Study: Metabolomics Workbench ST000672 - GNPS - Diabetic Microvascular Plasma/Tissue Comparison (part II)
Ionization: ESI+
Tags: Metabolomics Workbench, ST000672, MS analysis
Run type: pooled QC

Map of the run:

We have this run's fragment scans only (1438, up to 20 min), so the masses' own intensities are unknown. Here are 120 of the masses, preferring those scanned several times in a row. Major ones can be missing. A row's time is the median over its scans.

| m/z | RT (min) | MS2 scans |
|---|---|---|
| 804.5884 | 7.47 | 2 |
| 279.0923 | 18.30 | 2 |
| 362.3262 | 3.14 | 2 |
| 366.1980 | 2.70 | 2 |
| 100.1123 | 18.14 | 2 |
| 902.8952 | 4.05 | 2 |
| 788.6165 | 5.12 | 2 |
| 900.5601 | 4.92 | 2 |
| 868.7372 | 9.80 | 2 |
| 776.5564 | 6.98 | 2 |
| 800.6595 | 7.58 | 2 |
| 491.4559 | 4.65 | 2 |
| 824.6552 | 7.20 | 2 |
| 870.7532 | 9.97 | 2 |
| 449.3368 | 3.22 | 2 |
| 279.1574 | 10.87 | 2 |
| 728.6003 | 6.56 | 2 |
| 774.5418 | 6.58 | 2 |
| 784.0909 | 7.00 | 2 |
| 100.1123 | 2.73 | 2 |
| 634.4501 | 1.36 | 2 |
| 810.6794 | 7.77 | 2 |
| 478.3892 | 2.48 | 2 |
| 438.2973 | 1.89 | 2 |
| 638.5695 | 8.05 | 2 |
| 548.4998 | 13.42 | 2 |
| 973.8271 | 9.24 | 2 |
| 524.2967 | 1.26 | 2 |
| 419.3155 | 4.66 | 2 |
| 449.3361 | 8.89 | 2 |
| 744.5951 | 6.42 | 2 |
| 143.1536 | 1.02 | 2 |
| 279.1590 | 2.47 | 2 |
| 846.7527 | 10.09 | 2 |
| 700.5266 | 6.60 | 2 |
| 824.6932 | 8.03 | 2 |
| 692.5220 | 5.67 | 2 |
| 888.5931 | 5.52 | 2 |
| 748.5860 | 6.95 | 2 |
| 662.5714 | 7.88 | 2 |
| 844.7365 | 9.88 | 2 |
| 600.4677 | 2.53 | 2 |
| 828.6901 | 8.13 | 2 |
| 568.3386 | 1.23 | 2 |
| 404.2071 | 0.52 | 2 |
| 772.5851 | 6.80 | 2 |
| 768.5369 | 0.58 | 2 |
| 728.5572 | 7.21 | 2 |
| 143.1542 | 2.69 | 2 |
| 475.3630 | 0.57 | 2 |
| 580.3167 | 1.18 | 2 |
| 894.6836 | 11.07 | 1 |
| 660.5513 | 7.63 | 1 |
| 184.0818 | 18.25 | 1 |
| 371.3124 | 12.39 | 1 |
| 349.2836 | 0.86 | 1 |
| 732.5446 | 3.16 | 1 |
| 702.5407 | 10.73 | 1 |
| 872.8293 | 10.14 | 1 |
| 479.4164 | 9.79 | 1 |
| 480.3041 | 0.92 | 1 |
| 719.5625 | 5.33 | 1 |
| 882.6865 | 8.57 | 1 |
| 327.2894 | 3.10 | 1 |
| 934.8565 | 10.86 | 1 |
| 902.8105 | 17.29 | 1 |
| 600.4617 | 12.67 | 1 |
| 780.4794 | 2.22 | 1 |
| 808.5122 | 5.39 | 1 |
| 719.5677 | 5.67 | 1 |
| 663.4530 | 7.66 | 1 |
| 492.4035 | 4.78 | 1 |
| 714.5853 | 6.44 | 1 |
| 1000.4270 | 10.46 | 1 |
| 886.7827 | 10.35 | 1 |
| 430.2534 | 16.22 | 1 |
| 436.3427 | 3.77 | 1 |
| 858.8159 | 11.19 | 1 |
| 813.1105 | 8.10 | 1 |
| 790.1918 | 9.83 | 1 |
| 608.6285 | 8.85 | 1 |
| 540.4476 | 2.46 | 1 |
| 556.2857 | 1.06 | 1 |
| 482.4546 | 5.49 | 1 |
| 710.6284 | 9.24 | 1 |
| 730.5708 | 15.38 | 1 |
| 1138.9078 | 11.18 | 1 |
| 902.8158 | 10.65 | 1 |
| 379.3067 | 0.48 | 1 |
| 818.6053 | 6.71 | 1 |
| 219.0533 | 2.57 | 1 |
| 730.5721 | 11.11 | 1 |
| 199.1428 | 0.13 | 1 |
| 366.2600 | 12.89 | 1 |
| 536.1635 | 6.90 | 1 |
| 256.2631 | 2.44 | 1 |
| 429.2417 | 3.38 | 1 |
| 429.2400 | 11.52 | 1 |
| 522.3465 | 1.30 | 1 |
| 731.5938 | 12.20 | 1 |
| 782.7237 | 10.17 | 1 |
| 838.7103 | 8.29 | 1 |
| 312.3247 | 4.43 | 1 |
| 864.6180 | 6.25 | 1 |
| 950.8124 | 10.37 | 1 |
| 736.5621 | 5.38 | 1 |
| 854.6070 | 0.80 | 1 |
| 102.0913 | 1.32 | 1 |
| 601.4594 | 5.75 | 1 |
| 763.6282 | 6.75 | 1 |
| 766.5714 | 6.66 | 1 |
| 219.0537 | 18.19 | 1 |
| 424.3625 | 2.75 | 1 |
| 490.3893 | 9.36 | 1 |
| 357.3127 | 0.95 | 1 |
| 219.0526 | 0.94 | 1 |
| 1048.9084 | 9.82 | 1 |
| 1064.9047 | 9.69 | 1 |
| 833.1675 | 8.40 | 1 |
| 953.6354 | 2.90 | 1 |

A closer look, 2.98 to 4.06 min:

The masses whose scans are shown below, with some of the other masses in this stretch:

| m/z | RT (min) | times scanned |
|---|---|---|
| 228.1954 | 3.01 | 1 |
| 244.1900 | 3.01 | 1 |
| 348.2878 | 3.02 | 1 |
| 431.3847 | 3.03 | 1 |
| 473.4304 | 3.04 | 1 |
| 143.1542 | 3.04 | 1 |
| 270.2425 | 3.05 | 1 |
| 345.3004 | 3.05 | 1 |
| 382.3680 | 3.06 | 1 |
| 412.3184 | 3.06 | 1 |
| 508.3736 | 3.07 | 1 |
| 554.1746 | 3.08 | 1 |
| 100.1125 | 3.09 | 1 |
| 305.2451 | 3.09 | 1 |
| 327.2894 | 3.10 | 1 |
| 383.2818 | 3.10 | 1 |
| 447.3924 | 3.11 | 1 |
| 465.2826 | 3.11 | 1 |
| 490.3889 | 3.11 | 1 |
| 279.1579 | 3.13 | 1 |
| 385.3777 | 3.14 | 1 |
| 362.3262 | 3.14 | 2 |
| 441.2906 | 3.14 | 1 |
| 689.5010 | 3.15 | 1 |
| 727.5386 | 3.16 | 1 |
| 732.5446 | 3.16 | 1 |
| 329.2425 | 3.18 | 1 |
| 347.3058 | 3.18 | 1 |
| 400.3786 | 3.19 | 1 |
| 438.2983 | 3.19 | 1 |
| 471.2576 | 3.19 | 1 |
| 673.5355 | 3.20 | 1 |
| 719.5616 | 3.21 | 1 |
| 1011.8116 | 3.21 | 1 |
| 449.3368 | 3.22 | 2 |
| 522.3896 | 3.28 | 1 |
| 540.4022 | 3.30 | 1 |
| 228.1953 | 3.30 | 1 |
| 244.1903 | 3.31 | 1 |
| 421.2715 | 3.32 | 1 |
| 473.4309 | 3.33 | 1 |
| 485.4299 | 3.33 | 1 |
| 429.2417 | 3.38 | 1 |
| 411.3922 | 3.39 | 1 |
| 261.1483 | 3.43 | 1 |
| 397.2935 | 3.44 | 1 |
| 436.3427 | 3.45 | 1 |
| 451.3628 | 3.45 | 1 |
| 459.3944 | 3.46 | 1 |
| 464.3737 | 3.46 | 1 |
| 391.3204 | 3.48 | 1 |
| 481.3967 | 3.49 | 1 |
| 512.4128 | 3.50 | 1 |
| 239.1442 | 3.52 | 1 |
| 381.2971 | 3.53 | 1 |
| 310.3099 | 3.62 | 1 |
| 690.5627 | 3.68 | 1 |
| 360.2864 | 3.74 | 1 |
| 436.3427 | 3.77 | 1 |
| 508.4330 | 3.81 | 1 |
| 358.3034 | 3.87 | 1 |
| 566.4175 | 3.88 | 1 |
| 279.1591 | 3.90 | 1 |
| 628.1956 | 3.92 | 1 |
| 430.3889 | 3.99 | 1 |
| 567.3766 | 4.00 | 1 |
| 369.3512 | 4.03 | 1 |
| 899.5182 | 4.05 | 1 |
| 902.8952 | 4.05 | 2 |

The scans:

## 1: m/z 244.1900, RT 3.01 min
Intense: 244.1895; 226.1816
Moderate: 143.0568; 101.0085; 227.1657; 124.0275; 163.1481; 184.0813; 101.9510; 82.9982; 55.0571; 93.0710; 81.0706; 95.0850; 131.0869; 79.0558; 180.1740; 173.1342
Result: The ion is C13H26NO3+.

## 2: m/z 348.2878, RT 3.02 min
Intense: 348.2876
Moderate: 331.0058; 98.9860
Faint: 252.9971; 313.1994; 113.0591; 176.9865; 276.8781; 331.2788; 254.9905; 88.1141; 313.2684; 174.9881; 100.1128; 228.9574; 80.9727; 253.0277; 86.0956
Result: The ion is C20H39NNaO2+. Another ion of the same compound would help confirm this.

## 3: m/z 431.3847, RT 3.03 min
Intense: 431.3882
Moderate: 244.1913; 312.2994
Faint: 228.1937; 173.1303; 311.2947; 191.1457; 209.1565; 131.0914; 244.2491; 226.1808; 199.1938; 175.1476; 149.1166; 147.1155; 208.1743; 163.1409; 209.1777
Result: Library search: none. No confident formula. Fragments with one fitting formula: 149.1166 C7H17O3+.

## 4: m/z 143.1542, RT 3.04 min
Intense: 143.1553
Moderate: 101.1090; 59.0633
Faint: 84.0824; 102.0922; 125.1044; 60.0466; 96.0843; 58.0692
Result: Ion formula probably C8H19N2+. This scan alone may not settle the call.

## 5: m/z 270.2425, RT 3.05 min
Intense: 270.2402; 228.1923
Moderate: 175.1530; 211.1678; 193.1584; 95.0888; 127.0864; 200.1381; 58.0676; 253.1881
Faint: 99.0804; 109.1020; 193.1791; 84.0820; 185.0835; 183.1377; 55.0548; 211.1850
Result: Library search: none. No confident formula. Fragments with one fitting formula: 109.1020 C8H13+, 84.0820 C5H10N+, 55.0548 C4H7+.

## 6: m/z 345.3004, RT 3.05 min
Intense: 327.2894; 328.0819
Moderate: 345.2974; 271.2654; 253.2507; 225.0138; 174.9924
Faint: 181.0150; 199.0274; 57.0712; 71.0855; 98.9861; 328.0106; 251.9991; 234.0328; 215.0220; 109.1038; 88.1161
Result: The ion is C20H41O4+. This scan alone may not settle the call.

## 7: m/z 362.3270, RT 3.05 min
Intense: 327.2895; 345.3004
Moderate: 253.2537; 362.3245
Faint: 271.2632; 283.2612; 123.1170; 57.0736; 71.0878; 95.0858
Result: Probably MG 17:0, C20H40O4, as [M+NH4]+. Estimated probability 0.83.
Peak formulas, by exact mass:
  253.2537 = C17H33O+
  271.2632 = C17H35O2+ (C3H9NO2 lost)
  327.2895 = C20H39O3+ (H2O + NH3 lost)
  345.3004 = C20H41O4+ (NH3 lost)
  362.3245 = C20H44NO4+ (precursor)

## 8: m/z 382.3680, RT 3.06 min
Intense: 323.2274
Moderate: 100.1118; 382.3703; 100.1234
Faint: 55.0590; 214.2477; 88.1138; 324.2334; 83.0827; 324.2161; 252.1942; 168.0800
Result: Ion formula probably C24H48NO2+.

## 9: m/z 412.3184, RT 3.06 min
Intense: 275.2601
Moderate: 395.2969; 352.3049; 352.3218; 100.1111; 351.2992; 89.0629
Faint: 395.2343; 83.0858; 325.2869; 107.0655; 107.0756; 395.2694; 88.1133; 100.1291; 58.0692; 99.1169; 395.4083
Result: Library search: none. No confident formula. Fragments with one fitting formula: 100.1111 C6H14N+, 83.0858 C6H11+.

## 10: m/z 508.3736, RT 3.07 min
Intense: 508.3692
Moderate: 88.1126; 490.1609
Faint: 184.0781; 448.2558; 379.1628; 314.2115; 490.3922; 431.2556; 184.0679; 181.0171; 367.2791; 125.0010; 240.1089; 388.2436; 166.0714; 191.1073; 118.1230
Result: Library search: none. No confident formula. Fragments with one fitting formula: 118.1230 C6H16NO+, 88.1126 C5H14N+.

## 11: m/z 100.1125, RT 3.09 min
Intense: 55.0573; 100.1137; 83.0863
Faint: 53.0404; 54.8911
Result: The ion is C6H14N+.

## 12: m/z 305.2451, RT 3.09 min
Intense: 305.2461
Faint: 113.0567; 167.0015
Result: A weak lead: FA 18:1, C18H34O2, [M+Na]+. Another ion of the same compound would help confirm this. Estimated probability 0.51.
Peak formulas, by exact mass:
  113.0567 = C4H10NaO2+
  305.2461 = C18H34NaO2+ (precursor)

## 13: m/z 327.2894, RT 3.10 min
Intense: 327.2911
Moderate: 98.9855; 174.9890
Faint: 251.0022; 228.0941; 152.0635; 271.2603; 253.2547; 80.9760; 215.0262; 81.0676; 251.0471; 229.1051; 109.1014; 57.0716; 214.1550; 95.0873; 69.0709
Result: Ion formula probably C20H39O3+. This scan alone may not settle the call.

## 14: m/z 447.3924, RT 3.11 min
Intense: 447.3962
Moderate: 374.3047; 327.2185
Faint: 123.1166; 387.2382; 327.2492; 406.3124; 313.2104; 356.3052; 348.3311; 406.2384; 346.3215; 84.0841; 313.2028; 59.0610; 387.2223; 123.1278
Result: Ion formula probably C28H51N2O2+. Estimated probability 0.62.
Peak formulas, by exact mass:
  59.0610 = C2H7N2+
  123.1166 = C9H15+
  374.3047 = C24H40NO2+ (C4H11N lost)
  447.3962 = C28H51N2O2+ (precursor)

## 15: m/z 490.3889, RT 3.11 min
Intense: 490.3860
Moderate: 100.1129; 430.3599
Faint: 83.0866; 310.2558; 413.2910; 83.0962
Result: Ion C30H52NO4+, likely [M+H]+ of C30H51NO4; structure open. Estimated probability 0.77.
Peak formulas, by exact mass:
  83.0866 = C6H11+
  100.1129 = C6H14N+
  490.3860 = C30H52NO4+ (precursor)

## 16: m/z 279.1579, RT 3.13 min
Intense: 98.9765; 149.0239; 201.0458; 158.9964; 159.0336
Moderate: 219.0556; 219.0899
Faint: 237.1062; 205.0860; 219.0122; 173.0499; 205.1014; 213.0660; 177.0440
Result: Reads as calcium adduct ion (CaC10H27N2O4+). Estimated probability 0.73.

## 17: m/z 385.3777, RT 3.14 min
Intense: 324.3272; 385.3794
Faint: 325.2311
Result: Ion formula probably C23H49N2O2+. Estimated probability 0.69.
Peak formulas, by exact mass:
  324.3272 = C21H42NO+ (C2H7NO lost)
  385.3794 = C23H49N2O2+ (precursor)

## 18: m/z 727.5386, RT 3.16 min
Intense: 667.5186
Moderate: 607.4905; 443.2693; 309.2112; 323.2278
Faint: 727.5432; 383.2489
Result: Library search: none. Ranked ion formulas (unconfirmed): C38H81O8P2+, score 0.17. Mass differences fit C2H4O2 to 667.5186.

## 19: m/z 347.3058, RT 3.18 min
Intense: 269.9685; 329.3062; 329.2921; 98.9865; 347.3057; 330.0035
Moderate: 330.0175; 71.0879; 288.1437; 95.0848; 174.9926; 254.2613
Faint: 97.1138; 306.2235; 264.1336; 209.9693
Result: Ion formula probably C20H44O2P+. This scan alone may not settle the call.

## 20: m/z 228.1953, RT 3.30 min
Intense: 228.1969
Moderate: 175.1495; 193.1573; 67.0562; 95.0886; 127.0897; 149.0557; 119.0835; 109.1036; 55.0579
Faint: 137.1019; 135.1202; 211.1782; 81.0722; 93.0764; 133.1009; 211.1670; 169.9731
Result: The ion is C13H26NO2+. This scan alone may not settle the call.

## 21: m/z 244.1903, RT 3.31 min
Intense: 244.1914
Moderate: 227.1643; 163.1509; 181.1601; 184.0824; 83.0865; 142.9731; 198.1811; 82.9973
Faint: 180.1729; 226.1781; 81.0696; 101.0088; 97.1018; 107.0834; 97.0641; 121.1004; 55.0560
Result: Ion formula probably C13H26NO3+. This scan alone may not settle the call.

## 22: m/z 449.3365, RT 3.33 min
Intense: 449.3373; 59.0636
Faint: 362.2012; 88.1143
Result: The ion is C26H45N2O4+. Another ion of the same compound would help confirm this.

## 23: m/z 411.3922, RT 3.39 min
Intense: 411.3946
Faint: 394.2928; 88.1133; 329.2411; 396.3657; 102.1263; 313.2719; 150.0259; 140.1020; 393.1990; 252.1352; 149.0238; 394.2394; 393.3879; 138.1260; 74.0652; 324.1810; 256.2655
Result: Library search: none. No confident formula. Fragments with one fitting formula: 88.1133 C5H14N+.

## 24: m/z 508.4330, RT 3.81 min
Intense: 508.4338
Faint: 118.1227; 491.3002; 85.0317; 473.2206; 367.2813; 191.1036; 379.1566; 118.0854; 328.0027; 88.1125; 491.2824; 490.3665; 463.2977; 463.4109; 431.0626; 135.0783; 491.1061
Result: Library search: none. No confident formula. Mass differences fit CH3NO to 463.4109. Fragments with one fitting formula: 118.1227 C6H16NO+, 118.0854 C5H12NO2+, 88.1125 C5H14N+.

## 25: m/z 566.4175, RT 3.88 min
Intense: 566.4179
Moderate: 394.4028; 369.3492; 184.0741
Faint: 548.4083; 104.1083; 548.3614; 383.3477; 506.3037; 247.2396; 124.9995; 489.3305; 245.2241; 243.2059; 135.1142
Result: [M+H]+ of LPC 21:0, C29H60NO7P (rule-based lipid annotation).
Peak formulas, by exact mass:
  104.1083 = C5H14NO+
  184.0741 = C5H15NO4P+
  394.4028 = C26H52NO+
  548.4083 = C29H59NO6P+ (H2O lost)
  566.4179 = C29H61NO7P+ (precursor)

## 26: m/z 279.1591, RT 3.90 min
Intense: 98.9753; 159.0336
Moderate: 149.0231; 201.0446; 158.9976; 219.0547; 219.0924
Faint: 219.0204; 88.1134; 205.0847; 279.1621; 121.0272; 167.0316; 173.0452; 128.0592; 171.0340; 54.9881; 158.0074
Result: Reads as calcium adduct ion (CaC10H27N2O4+). Estimated probability 0.73.

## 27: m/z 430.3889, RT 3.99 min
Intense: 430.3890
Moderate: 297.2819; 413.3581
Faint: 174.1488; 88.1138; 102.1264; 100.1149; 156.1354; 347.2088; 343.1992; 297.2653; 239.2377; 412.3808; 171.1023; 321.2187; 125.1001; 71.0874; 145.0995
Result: The ion is C25H52NO4+. This scan alone may not settle the call.

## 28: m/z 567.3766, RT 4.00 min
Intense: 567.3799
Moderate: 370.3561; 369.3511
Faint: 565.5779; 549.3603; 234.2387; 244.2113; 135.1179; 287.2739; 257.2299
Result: Ion C29H56N2NaO5S+, likely [M+Na]+ of C29H56N2O5S; structure open. Another ion of the same compound would help confirm this. Estimated probability 0.74.

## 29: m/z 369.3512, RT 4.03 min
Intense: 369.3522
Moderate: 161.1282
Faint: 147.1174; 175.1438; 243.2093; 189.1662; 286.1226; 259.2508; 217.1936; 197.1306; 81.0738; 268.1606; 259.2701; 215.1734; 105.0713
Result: Ion formula probably C27H45+.

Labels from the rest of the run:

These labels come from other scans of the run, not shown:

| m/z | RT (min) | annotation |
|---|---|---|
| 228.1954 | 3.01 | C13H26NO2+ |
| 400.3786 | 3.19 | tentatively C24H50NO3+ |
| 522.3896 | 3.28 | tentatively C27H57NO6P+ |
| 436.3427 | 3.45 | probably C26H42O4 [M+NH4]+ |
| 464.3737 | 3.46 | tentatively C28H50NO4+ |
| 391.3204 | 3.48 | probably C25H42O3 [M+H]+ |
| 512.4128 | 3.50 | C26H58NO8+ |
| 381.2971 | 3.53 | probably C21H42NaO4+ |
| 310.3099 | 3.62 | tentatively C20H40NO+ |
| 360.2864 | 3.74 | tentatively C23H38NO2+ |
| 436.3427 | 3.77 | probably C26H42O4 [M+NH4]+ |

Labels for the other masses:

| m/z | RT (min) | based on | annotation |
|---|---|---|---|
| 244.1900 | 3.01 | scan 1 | probably C13H26NO3+ |
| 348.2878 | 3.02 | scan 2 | probably C20H39NNaO2+ |
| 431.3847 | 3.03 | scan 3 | unknown |
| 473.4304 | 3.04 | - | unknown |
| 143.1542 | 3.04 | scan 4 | tentatively C8H19N2+ |
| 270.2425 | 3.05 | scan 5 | unknown |
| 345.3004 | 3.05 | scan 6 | probably C20H41O4+ |
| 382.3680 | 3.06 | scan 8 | tentatively C24H48NO2+ |
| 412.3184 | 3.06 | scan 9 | unknown |
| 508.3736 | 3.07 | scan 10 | unknown |
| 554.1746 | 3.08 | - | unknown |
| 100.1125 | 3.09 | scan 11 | probably C6H14N+ |
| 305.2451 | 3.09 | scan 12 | tentatively FA 18:1, C18H34O2 [M+Na]+ |
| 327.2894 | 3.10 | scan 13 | tentatively C20H39O3+ |
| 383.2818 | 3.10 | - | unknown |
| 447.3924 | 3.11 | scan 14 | tentatively C28H51N2O2+ |
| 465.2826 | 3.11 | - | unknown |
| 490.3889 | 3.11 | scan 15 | probably C30H51NO4 [M+H]+ |
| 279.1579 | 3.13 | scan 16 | probably a calcium adduct ion |
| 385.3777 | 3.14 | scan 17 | tentatively C23H49N2O2+ |
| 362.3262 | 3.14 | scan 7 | likely MG 17:0, C20H40O4 [M+NH4]+ |
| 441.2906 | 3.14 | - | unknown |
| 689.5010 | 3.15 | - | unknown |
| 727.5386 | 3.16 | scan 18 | unknown |
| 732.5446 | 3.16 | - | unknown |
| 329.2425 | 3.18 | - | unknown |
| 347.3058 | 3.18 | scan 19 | tentatively C20H44O2P+ |
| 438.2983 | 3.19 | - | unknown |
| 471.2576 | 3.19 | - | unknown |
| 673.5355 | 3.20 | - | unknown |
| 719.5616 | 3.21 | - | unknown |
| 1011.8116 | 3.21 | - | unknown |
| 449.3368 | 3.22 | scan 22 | probably C26H45N2O4+ |
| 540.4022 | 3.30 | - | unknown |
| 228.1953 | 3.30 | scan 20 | probably C13H26NO2+ |
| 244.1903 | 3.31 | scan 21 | tentatively C13H26NO3+ |
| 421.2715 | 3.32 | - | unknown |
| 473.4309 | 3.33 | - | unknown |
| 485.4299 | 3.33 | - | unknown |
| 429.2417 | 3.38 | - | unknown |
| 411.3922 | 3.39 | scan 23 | unknown |
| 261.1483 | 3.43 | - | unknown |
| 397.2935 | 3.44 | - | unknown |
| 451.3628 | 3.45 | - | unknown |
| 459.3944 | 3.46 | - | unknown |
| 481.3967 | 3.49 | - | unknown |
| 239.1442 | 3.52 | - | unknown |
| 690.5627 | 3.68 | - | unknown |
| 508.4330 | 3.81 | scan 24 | unknown |
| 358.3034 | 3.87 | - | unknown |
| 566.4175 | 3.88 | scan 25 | LPC 21:0, C29H60NO7P [M+H]+ |
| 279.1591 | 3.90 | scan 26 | probably a calcium adduct ion |
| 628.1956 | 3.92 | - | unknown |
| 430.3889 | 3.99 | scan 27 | probably C25H52NO4+ |
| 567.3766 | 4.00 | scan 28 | probably C29H56N2O5S [M+Na]+ |
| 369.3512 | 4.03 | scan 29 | tentatively C27H45+ |
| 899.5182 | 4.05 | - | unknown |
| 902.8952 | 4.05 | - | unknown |